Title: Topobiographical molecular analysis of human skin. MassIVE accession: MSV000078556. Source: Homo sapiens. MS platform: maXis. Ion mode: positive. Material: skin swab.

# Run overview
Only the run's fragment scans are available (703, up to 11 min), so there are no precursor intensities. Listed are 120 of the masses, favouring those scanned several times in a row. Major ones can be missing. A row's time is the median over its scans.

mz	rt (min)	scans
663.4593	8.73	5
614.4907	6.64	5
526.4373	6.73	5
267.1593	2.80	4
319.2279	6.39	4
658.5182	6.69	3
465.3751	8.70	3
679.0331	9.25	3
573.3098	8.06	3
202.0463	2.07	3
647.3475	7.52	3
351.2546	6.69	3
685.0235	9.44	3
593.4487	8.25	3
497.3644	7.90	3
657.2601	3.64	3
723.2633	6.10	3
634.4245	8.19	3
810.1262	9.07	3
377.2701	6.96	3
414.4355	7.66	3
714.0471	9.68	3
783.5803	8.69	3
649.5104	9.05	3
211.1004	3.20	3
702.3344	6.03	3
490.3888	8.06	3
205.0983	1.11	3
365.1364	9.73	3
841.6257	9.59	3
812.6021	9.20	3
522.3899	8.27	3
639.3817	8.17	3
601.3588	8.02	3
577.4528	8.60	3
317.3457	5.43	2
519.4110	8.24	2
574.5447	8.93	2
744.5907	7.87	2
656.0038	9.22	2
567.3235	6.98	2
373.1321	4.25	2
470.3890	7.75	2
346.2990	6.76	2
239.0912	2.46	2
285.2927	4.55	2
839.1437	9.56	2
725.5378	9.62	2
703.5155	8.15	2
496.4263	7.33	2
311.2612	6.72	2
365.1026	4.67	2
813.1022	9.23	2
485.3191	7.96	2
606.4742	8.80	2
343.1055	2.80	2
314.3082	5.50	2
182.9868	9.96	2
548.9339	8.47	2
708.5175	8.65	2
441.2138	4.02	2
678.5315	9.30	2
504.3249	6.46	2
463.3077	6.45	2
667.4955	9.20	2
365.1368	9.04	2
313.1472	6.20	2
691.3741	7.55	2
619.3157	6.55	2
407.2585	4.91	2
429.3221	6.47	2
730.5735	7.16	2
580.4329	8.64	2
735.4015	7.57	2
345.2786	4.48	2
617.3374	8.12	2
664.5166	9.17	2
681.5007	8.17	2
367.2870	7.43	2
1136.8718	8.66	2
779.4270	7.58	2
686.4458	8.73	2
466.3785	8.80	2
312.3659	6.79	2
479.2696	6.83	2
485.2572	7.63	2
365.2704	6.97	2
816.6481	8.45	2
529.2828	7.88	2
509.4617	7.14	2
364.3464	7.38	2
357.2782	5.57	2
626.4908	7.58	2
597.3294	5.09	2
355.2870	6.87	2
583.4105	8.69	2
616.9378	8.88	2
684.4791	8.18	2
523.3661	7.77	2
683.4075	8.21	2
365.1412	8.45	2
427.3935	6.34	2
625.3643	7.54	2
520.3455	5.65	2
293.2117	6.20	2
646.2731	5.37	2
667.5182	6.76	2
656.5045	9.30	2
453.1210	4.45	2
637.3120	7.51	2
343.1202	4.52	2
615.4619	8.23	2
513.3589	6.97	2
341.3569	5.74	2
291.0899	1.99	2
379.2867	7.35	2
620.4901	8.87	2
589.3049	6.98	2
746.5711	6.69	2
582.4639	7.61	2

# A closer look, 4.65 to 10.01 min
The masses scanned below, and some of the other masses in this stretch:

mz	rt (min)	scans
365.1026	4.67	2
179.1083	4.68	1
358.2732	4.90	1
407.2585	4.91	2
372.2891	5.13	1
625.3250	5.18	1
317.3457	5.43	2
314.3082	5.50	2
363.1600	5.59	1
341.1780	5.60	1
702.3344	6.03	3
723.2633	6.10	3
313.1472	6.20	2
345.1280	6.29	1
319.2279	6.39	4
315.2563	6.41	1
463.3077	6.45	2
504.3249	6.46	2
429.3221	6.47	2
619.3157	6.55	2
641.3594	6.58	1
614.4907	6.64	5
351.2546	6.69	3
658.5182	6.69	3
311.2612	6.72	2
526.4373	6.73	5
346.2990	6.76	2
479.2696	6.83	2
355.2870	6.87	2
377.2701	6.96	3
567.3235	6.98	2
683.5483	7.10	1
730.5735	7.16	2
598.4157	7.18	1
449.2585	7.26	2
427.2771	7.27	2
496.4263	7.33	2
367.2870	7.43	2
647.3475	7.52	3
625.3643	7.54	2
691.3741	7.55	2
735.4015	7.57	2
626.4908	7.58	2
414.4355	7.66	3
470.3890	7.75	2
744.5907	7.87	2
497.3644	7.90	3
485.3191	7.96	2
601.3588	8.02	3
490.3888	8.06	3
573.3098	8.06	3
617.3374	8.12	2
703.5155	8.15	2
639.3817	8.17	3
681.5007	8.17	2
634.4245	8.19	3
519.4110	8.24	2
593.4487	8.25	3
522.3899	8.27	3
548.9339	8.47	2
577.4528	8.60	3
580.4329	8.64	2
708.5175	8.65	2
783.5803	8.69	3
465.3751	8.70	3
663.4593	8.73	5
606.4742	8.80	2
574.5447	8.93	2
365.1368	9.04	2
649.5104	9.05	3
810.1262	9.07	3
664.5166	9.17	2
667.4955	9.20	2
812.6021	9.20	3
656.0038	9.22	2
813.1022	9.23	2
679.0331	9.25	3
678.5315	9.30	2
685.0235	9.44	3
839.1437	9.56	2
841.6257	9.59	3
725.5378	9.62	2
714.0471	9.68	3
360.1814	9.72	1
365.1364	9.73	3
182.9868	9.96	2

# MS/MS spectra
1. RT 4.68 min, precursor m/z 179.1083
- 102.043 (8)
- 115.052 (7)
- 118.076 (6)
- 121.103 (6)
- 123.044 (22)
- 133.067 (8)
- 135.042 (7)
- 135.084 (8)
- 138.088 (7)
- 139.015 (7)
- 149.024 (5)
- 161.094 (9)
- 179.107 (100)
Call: Best ion formula, uncertain: C11H15O2+.
Candidates for C11H14O2 [M+H]+, with the chance of each: 2-Ethoxy-5-(1-propenyl)phenol, CC=Cc1ccc(OCC)c(O)c1 (29%); Butyl benzoate, CCCCOC(=O)c1ccccc1 (4%); something else (67%)
Fragment ions: 115.052: C9H7+; 123.044: C7H7O2+ (loss of C4H8); 135.042: C8H7O2+ (loss of C3H8); 161.094: C11H13O+ (loss of H2O); 179.107: precursor

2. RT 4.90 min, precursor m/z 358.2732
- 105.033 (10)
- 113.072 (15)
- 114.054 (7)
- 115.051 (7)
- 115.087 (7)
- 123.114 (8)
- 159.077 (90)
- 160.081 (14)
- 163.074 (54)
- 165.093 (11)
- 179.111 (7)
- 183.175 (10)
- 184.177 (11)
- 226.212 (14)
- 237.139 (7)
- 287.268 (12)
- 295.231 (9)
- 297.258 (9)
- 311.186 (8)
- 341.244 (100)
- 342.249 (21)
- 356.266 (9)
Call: Best ion formula, uncertain: C18H36N3O4+.
Fragment ions: 105.033: C7H5O+; 113.072: C5H9N2O+; 114.054: C5H8NO2+; 115.051: C4H7N2O2+; 115.087: C5H11N2O+; 123.114: C9H15+; 159.077: C6H11N2O3+; 163.074: C10H11O2+; 183.175: C12H23O+; 287.268: C16H35N2O2+ (loss of C2HNO2); 341.244: C18H33N2O4+ (loss of NH3)

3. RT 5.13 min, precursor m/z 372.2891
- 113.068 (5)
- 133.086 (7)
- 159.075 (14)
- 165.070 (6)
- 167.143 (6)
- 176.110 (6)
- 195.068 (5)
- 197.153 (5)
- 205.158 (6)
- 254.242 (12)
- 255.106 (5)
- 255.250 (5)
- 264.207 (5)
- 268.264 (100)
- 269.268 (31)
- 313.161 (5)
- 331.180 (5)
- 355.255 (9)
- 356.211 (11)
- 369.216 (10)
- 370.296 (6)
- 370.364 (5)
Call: Likely formula C19H37N3O4 ([M+H]+, ion C19H38N3O4+). A better scan would help confirm this.
Fragment ions: 159.075: C6H11N2O3+; 165.070: C13H9+; 167.143: C11H19O+; 197.153: C12H21O2+; 268.264: C17H34NO+; 355.255: C19H35N2O4+ (loss of NH3)

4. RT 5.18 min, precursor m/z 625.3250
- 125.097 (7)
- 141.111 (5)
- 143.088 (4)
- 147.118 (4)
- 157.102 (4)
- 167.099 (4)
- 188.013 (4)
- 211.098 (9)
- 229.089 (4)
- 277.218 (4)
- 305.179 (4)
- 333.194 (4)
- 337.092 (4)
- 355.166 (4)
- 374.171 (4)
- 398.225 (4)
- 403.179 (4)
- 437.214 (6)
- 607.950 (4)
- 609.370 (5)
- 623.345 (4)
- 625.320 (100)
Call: Best ion formula, uncertain: C30H50NaO12+. Another ion of the same compound would help confirm this.

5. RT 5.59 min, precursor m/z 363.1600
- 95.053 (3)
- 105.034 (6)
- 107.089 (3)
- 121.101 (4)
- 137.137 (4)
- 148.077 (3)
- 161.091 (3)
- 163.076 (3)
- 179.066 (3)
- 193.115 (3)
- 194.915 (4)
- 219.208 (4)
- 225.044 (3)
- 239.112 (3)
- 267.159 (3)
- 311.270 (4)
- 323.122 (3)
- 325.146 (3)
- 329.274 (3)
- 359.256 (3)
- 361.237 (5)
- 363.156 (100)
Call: Best ion formula, uncertain: C21H24NaO4+. Another ion of the same compound would help confirm this.

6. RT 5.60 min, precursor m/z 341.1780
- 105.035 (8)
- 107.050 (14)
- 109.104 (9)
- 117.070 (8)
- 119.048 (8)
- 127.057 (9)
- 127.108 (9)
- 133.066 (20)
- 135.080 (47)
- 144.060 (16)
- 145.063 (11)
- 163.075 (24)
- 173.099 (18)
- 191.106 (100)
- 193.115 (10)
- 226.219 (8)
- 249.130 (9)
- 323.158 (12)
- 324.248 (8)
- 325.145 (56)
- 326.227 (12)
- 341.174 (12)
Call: [M+H]+ of C21H24O4; probably Bisphenol A diglycidyl ether, CC(C)(c1ccc(OCC2CO2)cc1)c1ccc(OCC2CO2)cc1 or a near isomer.
Candidates for C21H24O4 [M+H]+, with the chance of each: Bisphenol A diglycidyl ether, CC(C)(c1ccc(OCC2CO2)cc1)c1ccc(OCC2CO2)cc1 (40%); CC(C)(c1ccc(OCC2CO2)cc1)c1ccc(OC2CCO2)cc1 (7%); something else (53%)
Fragment ions: 105.035: C7H5O+; 107.050: C7H7O+; 117.070: C9H9+; 119.048: C8H7O+; 133.066: C9H9O+; 135.080: C9H11O+; 145.063: C10H9O+; 163.075: C10H11O2+; 191.106: C12H15O2+; 325.145: C20H21O4+ (loss of CH4); 341.174: precursor

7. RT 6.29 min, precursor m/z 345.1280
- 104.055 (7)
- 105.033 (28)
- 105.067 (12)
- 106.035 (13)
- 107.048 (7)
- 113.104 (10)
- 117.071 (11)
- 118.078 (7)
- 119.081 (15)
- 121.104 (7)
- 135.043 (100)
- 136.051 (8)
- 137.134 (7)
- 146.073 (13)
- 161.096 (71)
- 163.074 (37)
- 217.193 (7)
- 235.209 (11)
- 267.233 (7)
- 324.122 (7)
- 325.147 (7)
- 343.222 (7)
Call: Likely formula C20H21ClO3 ([M+H]+, ion C20H22ClO3+).
Candidates for C20H21ClO3 [M+H]+, with the chance of each: COc1ccc(C(=O)C(Cl)C(=O)c2ccc(C(C)(C)C)cc2)cc1 (43%); something else (57%)
Fragment ions: 105.033: C7H5O+; 107.048: C7H7O+; 117.071: C9H9+; 135.043: C8H7O2+; 161.096: C11H13O+; 163.074: C10H11O2+

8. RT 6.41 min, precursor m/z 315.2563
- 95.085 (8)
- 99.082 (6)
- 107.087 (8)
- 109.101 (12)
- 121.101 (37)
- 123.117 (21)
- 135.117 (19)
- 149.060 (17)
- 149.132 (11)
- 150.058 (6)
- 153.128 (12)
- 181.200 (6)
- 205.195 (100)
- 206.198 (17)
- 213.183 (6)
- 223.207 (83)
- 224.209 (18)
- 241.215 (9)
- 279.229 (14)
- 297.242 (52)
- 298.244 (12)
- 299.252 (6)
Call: Likely formula C18H34O4 ([M+H]+, ion C18H35O4+). Class: Glycerolipids.
Fragment ions: 95.085: C7H11+; 107.087: C8H11+; 109.101: C8H13+; 121.101: C9H13+; 123.117: C9H15+; 135.117: C10H15+; 149.132: C11H17+; 153.128: C10H17O+; 205.195: C15H25+; 213.183: C13H25O2+; 223.207: C15H27O+ (loss of C3H8O3); 241.215: C15H29O2+ (loss of C3H6O2); 279.229: C18H31O2+ (loss of 2 H2O); 297.242: C18H33O3+ (loss of H2O)

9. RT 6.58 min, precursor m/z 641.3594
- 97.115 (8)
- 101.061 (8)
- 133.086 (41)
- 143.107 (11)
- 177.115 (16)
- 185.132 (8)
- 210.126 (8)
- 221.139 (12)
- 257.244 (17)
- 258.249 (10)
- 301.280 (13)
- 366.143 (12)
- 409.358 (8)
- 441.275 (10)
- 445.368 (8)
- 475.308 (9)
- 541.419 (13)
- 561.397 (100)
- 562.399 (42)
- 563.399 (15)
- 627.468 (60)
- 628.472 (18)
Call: Best ion formula, uncertain: C28H58NaO12S+. Another ion of the same compound would help confirm this.

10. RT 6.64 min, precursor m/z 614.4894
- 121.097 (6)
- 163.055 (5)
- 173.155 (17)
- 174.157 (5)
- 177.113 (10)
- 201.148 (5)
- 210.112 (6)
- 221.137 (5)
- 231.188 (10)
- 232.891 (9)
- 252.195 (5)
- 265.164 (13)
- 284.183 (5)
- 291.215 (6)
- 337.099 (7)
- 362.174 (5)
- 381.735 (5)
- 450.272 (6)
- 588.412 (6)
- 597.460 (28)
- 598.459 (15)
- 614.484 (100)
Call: Best ion formula, uncertain: C31H68NO10+. A better scan would help confirm this.

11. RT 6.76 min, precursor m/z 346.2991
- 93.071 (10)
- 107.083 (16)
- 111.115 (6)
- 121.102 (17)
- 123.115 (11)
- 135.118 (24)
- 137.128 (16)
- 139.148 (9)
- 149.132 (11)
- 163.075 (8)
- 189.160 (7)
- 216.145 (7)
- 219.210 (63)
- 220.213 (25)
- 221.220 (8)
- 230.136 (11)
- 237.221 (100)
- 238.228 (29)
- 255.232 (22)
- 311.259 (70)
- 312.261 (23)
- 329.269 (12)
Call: Likely formula C19H36O4 ([M+NH4]+, ion C19H40NO4+). Class: Glycerolipids.
Fragment ions: 93.071: C7H9+; 107.083: C8H11+; 111.115: C8H15+; 121.102: C9H13+; 123.115: C9H15+; 135.118: C10H15+; 139.148: C10H19+; 149.132: C11H17+; 219.210: C16H27+; 237.221: C16H29O+; 255.232: C16H31O2+ (loss of C3H9NO2); 311.259: C19H35O3+ (loss of H2O + NH3); 329.269: C19H37O4+ (loss of NH3)

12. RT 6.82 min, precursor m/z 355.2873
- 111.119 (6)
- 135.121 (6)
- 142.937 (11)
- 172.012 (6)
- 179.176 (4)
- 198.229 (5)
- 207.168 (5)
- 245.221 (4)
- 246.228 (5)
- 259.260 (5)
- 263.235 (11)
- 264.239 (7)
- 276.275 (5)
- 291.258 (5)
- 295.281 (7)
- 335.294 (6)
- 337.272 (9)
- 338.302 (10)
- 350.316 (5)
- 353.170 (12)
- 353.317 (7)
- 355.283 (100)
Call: Best ion formula, uncertain: C21H39O4+. A better scan would help confirm this.

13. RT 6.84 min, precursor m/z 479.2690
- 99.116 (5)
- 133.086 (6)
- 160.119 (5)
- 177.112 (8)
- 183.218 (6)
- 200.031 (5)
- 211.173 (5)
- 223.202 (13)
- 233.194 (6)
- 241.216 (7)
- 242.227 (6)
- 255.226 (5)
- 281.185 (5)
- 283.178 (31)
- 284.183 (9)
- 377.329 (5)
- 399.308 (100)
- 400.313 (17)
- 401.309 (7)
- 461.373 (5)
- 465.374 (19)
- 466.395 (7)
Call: Best ion formula, uncertain: C21H44NaO8S+. A better scan would help confirm this.
Candidates for C21H44O8S [M+Na]+, with the chance of each: CCCCCCCCCCCCCOCCOCCOCCOCCOS(=O)(=O)O (28%); something else (72%)
Fragment ions: 99.116: C7H15+; 133.086: C6H13O3+; 177.112: C8H17O4+; 223.202: C13H28NaO+; 233.194: C13H29OS+; 241.216: C15H29O2+; 399.308: C21H44NaO5+ (loss of SO3)

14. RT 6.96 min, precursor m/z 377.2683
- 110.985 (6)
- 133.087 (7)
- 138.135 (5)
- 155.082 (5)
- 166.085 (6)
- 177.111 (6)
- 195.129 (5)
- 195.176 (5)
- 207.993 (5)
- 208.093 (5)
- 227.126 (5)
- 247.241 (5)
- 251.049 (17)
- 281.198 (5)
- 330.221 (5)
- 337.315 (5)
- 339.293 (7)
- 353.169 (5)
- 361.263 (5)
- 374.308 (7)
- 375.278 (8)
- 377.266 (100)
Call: Best ion formula, uncertain: C21H38NaO4+. Another ion of the same compound would help confirm this.

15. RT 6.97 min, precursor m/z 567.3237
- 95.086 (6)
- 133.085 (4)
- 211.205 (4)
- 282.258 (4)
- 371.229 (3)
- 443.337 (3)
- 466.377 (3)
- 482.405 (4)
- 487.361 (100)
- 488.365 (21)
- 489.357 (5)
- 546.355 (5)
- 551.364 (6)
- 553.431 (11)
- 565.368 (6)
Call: [M+Na]+ of C25H52O10S; a weak lead is CCCCCCCCCCCCCOCCOCCOCCOCCOCCOCCOS(=O)(=O)O or something close to it. Class: Organic sulfuric acids and derivatives.
Fragment ions: 95.086: C7H11+; 211.205: C14H27O+; 487.361: C25H52NaO7+ (loss of SO3)

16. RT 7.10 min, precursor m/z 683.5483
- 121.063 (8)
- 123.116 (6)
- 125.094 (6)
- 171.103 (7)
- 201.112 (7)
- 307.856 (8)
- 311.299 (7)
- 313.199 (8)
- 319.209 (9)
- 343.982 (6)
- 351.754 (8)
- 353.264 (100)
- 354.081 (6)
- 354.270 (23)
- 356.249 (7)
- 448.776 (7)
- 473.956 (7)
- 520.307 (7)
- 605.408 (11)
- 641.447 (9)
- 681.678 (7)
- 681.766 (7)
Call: Best ion formula, uncertain: C38H76NaO8+. Another ion of the same compound would help confirm this.
Fragment ions: 123.116: C9H15+; 201.112: C10H17O4+; 319.209: C16H31O6+

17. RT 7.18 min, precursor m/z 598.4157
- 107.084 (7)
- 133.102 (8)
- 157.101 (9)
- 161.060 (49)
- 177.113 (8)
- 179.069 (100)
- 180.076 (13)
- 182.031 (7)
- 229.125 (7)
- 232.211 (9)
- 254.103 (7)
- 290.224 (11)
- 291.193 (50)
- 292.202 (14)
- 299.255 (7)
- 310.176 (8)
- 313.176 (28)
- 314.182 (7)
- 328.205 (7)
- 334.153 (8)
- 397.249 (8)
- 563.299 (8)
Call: [2M+NH4]+ of C18H26O3; best candidate, uncertain: Octinoxate, CCCCC(CC)COC(=O)C=Cc1ccc(OC)cc1. Another ion of the same compound would help confirm this.
Fragment ions: 107.084: C8H11+; 133.102: C10H13+; 157.101: C12H13+; 161.060: C10H9O2+; 179.069: C10H11O3+; 254.103: C12H16NO5+; 291.193: C18H27O3+; 299.255: C18H35O3+; 310.176: C20H24NO2+; 313.176: C20H25O3+; 328.205: C24H26N+

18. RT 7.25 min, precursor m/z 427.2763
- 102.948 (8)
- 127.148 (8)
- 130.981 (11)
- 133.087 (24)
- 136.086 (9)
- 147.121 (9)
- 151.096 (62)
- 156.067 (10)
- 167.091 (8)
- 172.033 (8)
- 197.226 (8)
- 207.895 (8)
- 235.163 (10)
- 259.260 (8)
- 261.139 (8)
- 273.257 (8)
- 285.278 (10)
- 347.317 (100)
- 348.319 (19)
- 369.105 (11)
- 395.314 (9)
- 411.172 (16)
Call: [M+H]+ of C20H42O7S; a weak lead is 2-[2-(2-tetradecoxyethoxy)ethoxy]ethyl hydrogen sulfate, CCCCCCCCCCCCCCOCCOCCOCCOS(=O)(=O)O or something close to it. Class: Organic sulfuric acids and derivatives. A better scan would help confirm this.
Fragment ions: 127.148: C9H19+; 133.087: C6H13O3+; 147.121: C8H19S+; 151.096: C6H15O4+; 167.091: C6H15O5+; 197.226: C14H29+; 259.260: C16H35O2+; 273.257: C17H37S+; 285.278: C18H37O2+; 347.317: C20H43O4+ (loss of SO3)

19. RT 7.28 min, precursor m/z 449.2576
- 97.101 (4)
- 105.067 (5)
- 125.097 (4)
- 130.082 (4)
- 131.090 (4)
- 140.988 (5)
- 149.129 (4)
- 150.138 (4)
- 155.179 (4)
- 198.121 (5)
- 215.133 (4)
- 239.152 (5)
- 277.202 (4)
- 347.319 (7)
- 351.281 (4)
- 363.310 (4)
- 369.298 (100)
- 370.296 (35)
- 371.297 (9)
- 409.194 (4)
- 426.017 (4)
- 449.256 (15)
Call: Comes out with scan 18, and together they fit one molecule, C20H42O7S, as [M+H]+ there and [M+Na]+ here. [M+Na]+ of C20H42O7S; probably 2-[2-(2-tetradecoxyethoxy)ethoxy]ethyl hydrogen sulfate, CCCCCCCCCCCCCCOCCOCCOCCOS(=O)(=O)O or a near isomer. Class: Organic sulfuric acids and derivatives.
Fragment ions: 97.101: C7H13+; 155.179: C11H23+; 277.202: C14H29O5+; 351.281: C20H40NaO3+ (loss of H2O4S); 369.298: C20H42NaO4+ (loss of SO3); 449.256: precursor

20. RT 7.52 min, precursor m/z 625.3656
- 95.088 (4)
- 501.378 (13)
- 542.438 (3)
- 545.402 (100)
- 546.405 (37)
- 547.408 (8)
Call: Likely formula C28H58O11S ([M+Na]+, ion C28H58NaO11S+). Class: Organic sulfuric acids and derivatives.
Candidates for C28H58O11S [M+Na]+, with the chance of each: CCCCCCCCCCCCCCOCCOCCOCCOCCOCCOCCOCCOS(=O)(=O)O (51%); something else (49%)
Fragment ions: 501.378: C26H54NaO7+; 545.402: C28H58NaO8+ (loss of SO3)

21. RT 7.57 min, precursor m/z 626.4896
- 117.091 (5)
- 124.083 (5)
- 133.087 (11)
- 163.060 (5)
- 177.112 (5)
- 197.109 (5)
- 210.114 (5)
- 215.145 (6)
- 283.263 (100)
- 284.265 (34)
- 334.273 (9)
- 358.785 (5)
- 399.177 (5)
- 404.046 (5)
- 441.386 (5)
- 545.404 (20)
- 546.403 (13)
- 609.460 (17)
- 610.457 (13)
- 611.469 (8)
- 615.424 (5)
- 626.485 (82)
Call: [M+NH4]+ of C32H64O10; a weak lead is CCCCCCCCCCCCCCCC(=O)OCCOCCOCCOCCOCCOCCOCCOCCO or something close to it. A better scan would help confirm this.
Fragment ions: 117.091: C6H13O2+; 133.087: C6H13O3+; 163.060: C6H11O5+; 177.112: C8H17O4+; 283.263: C18H35O2+; 334.273: C21H36NO2+; 545.404: C30H57O8+; 546.403: C29H56NO8+; 609.460: C32H65O10+ (loss of NH3); 626.485: precursor

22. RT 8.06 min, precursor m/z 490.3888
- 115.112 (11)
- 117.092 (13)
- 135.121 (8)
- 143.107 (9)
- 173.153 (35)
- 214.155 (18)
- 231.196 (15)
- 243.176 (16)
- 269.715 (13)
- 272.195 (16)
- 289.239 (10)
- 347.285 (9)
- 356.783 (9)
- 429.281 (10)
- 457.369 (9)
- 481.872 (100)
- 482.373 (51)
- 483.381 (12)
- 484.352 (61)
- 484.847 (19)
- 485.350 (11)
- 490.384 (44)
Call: Best ion formula, uncertain: C30H52NO4+. A better scan would help confirm this. Some main peaks are unassigned, so the spectrum may be mixed.

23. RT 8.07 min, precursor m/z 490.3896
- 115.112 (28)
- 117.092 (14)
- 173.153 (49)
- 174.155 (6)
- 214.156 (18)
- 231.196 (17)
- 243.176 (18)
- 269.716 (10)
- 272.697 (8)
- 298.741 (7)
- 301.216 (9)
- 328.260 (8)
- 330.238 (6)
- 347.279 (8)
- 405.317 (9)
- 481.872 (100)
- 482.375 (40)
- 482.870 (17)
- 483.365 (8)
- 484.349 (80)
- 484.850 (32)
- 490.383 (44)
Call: Best ion formula, uncertain: C30H52NO4+. A better scan would help confirm this. Some main peaks are unassigned, so the spectrum may be mixed.

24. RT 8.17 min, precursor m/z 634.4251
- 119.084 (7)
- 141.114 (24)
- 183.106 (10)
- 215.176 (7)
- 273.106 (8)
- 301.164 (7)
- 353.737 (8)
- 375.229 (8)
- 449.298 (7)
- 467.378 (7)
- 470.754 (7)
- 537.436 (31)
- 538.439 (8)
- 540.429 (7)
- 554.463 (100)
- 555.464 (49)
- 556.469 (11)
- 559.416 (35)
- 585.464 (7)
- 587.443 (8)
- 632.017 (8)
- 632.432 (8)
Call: Best ion formula, uncertain: C29H64NO11S+. A better scan would help confirm this.

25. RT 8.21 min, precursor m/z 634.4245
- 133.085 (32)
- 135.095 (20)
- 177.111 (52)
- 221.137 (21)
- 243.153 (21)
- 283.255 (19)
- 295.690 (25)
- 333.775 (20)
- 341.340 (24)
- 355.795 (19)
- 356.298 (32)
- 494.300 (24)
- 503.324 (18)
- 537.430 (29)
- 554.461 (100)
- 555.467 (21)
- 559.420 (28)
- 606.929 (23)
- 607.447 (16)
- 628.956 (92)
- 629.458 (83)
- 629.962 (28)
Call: Best ion formula, uncertain: C29H64NO11S+. A better scan would help confirm this.

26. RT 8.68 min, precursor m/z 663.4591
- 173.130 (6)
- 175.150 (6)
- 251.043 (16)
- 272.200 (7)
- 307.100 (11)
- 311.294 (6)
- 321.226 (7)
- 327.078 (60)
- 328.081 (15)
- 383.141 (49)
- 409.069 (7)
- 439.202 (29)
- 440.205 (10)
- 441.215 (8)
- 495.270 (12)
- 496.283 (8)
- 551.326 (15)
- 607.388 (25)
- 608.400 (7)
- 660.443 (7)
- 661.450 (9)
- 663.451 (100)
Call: Best ion formula, uncertain: C42H64O4P+.

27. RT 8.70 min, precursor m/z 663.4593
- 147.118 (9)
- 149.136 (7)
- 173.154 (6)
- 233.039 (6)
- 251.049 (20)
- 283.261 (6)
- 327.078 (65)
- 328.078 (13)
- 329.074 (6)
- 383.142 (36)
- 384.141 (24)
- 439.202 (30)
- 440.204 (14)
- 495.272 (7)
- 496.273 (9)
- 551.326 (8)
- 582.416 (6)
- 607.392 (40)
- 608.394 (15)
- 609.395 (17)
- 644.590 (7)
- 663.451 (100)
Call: Best ion formula, uncertain: C42H64O4P+. Class: Organic phosphoric acids and derivatives.
Candidates for C42H63O4P [M+H]+, with the chance of each: Tris(2,4-di-tert-butylphenyl)phosphate, CC(C)(C)c1ccc(OP(=O)(Oc2ccc(C(C)(C)C)cc2C(C)(C)C)Oc2ccc(C(C)(C)C)cc2C(C)(C)C)c(C(C)(C)C)c1 (14%); tris[4-(2-methylheptan-2-yl)phenyl] phosphate, CCCCCC(C)(C)c1ccc(OP(=O)(Oc2ccc(C(C)(C)CCCCC)cc2)Oc2ccc(C(C)(C)CCCCC)cc2)cc1 (3%); something else (83%)
Fragment ions: 383.142: C22H24O4P+; 439.202: C26H32O4P+; 551.326: C34H48O4P+; 607.392: C38H56O4P+ (loss of C4H8); 663.451: precursor

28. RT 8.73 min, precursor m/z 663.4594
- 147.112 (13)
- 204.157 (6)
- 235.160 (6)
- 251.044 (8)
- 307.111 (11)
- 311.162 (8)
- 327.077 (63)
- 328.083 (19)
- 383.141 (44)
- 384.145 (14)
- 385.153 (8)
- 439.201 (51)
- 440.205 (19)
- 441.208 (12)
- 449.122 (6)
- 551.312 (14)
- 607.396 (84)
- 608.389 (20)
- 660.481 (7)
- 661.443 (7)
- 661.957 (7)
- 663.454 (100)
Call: Best ion formula, uncertain: C42H64O4P+. Class: Organic phosphoric acids and derivatives.
Candidates for C42H63O4P [M+H]+, with the chance of each: Tris(2,4-di-tert-butylphenyl)phosphate, CC(C)(C)c1ccc(OP(=O)(Oc2ccc(C(C)(C)C)cc2C(C)(C)C)Oc2ccc(C(C)(C)C)cc2C(C)(C)C)c(C(C)(C)C)c1 (10%); tris[3,5-bis(2-methylpropyl)phenyl] phosphate, CC(C)Cc1cc(CC(C)C)cc(OP(=O)(Oc2cc(CC(C)C)cc(CC(C)C)c2)Oc2cc(CC(C)C)cc(CC(C)C)c2)c1 (4%); tris[3,5-di(butan-2-yl)phenyl] phosphate, CCC(C)c1cc(OP(=O)(Oc2cc(C(C)CC)cc(C(C)CC)c2)Oc2cc(C(C)CC)cc(C(C)CC)c2)cc(C(C)CC)c1 (3%); something else (83%)
Fragment ions: 251.044: C12H12O4P+; 307.111: C23H15O+; 383.141: C22H24O4P+; 385.153: C22H26O4P+; 439.201: C26H32O4P+; 663.454: precursor

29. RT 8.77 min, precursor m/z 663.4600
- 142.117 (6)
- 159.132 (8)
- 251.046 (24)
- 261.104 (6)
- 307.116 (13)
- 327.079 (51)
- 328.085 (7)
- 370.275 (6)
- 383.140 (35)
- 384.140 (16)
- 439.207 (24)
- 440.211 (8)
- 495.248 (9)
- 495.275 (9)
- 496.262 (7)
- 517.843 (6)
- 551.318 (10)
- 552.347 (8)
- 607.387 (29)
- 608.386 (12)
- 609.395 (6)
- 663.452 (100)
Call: Best ion formula, uncertain: C42H64O4P+.

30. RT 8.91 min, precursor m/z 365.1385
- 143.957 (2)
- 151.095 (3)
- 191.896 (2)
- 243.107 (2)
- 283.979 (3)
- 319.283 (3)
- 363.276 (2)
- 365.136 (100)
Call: Best ion formula, uncertain: C20H22NaO5+. A better scan would help confirm this.

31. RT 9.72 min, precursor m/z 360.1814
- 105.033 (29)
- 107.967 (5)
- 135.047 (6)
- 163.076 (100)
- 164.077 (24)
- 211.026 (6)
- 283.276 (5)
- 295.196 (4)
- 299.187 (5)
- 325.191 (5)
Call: [M+NH4]+ of C20H22O5; probably Di(propylene glycol) dibenzoate, CC(COCC(C)OC(=O)c1ccccc1)OC(=O)c1ccccc1 or a near isomer. Class: Benzene and substituted derivatives.
Candidates for C20H22O5 [M+NH4]+, with the chance of each: Di(propylene glycol) dibenzoate, CC(COCC(C)OC(=O)c1ccccc1)OC(=O)c1ccccc1 (34%); 2-(2-benzoyloxypropoxy)propyl benzoate, CC(COC(=O)c1ccccc1)OCC(C)OC(=O)c1ccccc1 (14%); 2-(1-benzoyloxypropan-2-yloxy)propyl benzoate, CC(COC(=O)c1ccccc1)OC(C)COC(=O)c1ccccc1 (6%); 3-(3-benzoyloxypropoxy)propyl benzoate, O=C(OCCCOCCCOC(=O)c1ccccc1)c1ccccc1 (4%); something else (42%)
Fragment ions: 105.033: C7H5O+; 163.076: C10H11O2+

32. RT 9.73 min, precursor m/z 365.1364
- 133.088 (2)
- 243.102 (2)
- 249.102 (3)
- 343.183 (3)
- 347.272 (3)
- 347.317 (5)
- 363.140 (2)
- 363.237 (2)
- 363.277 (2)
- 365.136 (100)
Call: Appears at about the same time as scan 31, and the two masses fit one molecule, C20H22O5, as [M+NH4]+ there and [M+Na]+ here. The ion is then C20H22NaO5+.

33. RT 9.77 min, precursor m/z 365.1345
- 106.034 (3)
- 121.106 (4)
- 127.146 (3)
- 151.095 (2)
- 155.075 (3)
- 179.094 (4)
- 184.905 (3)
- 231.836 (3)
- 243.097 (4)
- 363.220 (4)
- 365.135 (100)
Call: Appears at about the same time as scan 31, and the two masses fit one molecule, C20H22O5, as [M+NH4]+ there and [M+Na]+ here. So this ion is probably C20H22NaO5+.

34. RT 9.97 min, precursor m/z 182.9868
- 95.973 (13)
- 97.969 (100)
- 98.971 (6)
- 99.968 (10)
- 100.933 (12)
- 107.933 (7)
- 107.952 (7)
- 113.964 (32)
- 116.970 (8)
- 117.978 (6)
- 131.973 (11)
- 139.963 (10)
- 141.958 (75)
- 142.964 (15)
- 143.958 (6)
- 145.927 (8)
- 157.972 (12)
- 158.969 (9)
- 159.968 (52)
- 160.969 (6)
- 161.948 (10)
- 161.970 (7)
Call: Reads as inorganic or metal-containing ion.

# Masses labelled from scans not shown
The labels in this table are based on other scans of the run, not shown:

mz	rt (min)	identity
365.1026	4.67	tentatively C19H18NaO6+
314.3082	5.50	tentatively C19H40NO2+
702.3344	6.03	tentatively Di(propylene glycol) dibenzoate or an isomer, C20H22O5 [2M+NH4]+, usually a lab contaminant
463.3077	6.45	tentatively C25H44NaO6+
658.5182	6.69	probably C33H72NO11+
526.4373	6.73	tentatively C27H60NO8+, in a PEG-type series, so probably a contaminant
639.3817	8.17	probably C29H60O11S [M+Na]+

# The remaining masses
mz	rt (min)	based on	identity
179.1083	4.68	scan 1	tentatively C11H15O2+
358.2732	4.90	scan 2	tentatively C18H36N3O4+
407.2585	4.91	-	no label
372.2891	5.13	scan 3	probably C19H37N3O4 [M+H]+
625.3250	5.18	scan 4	tentatively C30H50NaO12+
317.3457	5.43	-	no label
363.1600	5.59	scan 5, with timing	probably [M+Na]+ of the molecule that gives 341.1780 (likely Bisphenol A diglycidyl ether or an isomer), usually a lab contaminant
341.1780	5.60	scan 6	likely Bisphenol A diglycidyl ether or an isomer, C21H24O4 [M+H]+, usually a lab contaminant
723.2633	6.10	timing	probably [2M+K]+ of the molecule that gives 702.3344 (tentatively Di(propylene glycol) dibenzoate or an isomer), usually a lab contaminant
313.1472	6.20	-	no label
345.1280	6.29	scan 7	probably C20H21ClO3 [M+H]+
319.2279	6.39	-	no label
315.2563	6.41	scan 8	probably C18H34O4 [M+H]+
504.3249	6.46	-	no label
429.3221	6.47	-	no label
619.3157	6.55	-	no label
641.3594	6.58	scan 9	tentatively C28H58NaO12S+
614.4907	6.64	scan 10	tentatively C31H68NO10+
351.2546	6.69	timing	probably [M+Na]+ of the molecule that gives 346.2990 (C19H36O4)
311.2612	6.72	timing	probably [M+H-H2O]+ of the molecule that gives 346.2990 (C19H36O4)
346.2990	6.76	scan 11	probably C19H36O4 [M+NH4]+
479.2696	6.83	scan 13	tentatively C21H44NaO8S+
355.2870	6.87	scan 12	tentatively C21H39O4+
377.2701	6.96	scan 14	tentatively C21H38NaO4+
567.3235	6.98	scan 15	tentatively CCCCCCCCCCCCCOCCOCCOCCOCCOCCOCCOS(=O)(=O)O or an isomer, C25H52O10S [M+Na]+, usually a lab contaminant
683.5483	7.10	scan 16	tentatively C38H76NaO8+
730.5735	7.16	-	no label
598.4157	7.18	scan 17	tentatively Octinoxate, C18H26O3 [2M+NH4]+, usually a lab contaminant
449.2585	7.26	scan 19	likely 2-[2-(2-tetradecoxyethoxy)ethoxy]ethyl hydrogen sulfate or an isomer, C20H42O7S [M+Na]+, usually a lab contaminant
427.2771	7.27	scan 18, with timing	probably [M+H]+ of the molecule that gives 449.2585 (C20H42O7S), usually a lab contaminant
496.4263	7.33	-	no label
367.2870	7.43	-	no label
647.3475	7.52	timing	probably [M+2Na-H]+ of the molecule that gives 625.3643 (C28H58O11S)
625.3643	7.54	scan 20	probably C28H58O11S [M+Na]+
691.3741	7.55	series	probably an ethoxylated polymer, in a series 44.026 Da apart in neutral mass
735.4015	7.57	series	probably an ethoxylated polymer, in a series 44.026 Da apart in neutral mass
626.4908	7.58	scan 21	tentatively CCCCCCCCCCCCCCCC(=O)OCCOCCOCCOCCOCCOCCOCCOCCO or an isomer, C32H64O10 [M+NH4]+, usually a lab contaminant
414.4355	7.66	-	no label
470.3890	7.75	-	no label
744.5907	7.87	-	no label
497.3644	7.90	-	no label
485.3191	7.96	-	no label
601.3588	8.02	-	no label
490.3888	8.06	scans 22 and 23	tentatively C30H52NO4+ (the spectrum may be mixed)
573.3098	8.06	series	probably an ethoxylated polymer, in a series 44.026 Da apart in neutral mass
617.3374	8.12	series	probably an ethoxylated polymer, in a series 44.026 Da apart in neutral mass
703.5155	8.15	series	probably an ethoxylated polymer, in a series 44.026 Da apart in neutral mass
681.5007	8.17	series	probably an ethoxylated polymer, in a series 44.026 Da apart in neutral mass
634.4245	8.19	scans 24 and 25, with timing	probably [M+NH4]+ of the molecule that gives 639.3817 (C29H60O11S)
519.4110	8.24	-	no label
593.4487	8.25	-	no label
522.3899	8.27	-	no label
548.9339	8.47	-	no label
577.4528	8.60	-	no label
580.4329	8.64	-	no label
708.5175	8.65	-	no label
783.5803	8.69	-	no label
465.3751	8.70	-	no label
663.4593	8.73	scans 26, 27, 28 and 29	tentatively C42H64O4P+
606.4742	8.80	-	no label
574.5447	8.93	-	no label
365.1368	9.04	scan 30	tentatively C20H22NaO5+
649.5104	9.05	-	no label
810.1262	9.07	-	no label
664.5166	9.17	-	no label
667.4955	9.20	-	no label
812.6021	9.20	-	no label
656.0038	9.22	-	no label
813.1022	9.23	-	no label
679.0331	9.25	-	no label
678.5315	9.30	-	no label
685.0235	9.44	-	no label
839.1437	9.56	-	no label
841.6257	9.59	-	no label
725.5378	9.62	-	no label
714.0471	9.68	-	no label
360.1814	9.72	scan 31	likely Di(propylene glycol) dibenzoate or an isomer, C20H22O5 [M+NH4]+, usually a lab contaminant
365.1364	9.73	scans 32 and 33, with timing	probably [M+Na]+ of the molecule that gives 360.1814 (likely Di(propylene glycol) dibenzoate or an isomer), usually a lab contaminant
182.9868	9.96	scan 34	probably an inorganic or metal-containing ion

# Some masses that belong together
- At 5.60 min, 2 masses probably come from one molecule, likely Bisphenol A diglycidyl ether or an isomer (C21H24O4), usually a lab contaminant: 341.1780 [M+H]+ and 363.1600 [M+Na]+.
- At 6.03 min, 2 masses probably come from one molecule, tentatively Di(propylene glycol) dibenzoate or an isomer (C20H22O5), usually a lab contaminant: 702.3344 [2M+NH4]+ and 723.2633 [2M+K]+.
- At 6.76 min, 3 masses probably come from one molecule, C19H36O4: 346.2990 [M+NH4]+, 351.2546 [M+Na]+ and 311.2612 [M+H-H2O]+.
- At 7.26 min, 2 masses probably come from one molecule, likely 2-[2-(2-tetradecoxyethoxy)ethoxy]ethyl hydrogen sulfate or an isomer (C20H42O7S), usually a lab contaminant: 449.2585 [M+Na]+ and 427.2771 [M+H]+.
- At 7.54 min, 2 masses probably come from one molecule, C28H58O11S: 625.3643 [M+Na]+ and 647.3475 [M+2Na-H]+.
- At 8.17 min, 2 masses probably come from one molecule, C29H60O11S: 639.3817 [M+Na]+ and 634.4245 [M+NH4]+.
- At 9.72 min, 2 masses probably come from one molecule, likely Di(propylene glycol) dibenzoate or an isomer (C20H22O5), usually a lab contaminant: 360.1814 [M+NH4]+ and 365.1364 [M+Na]+.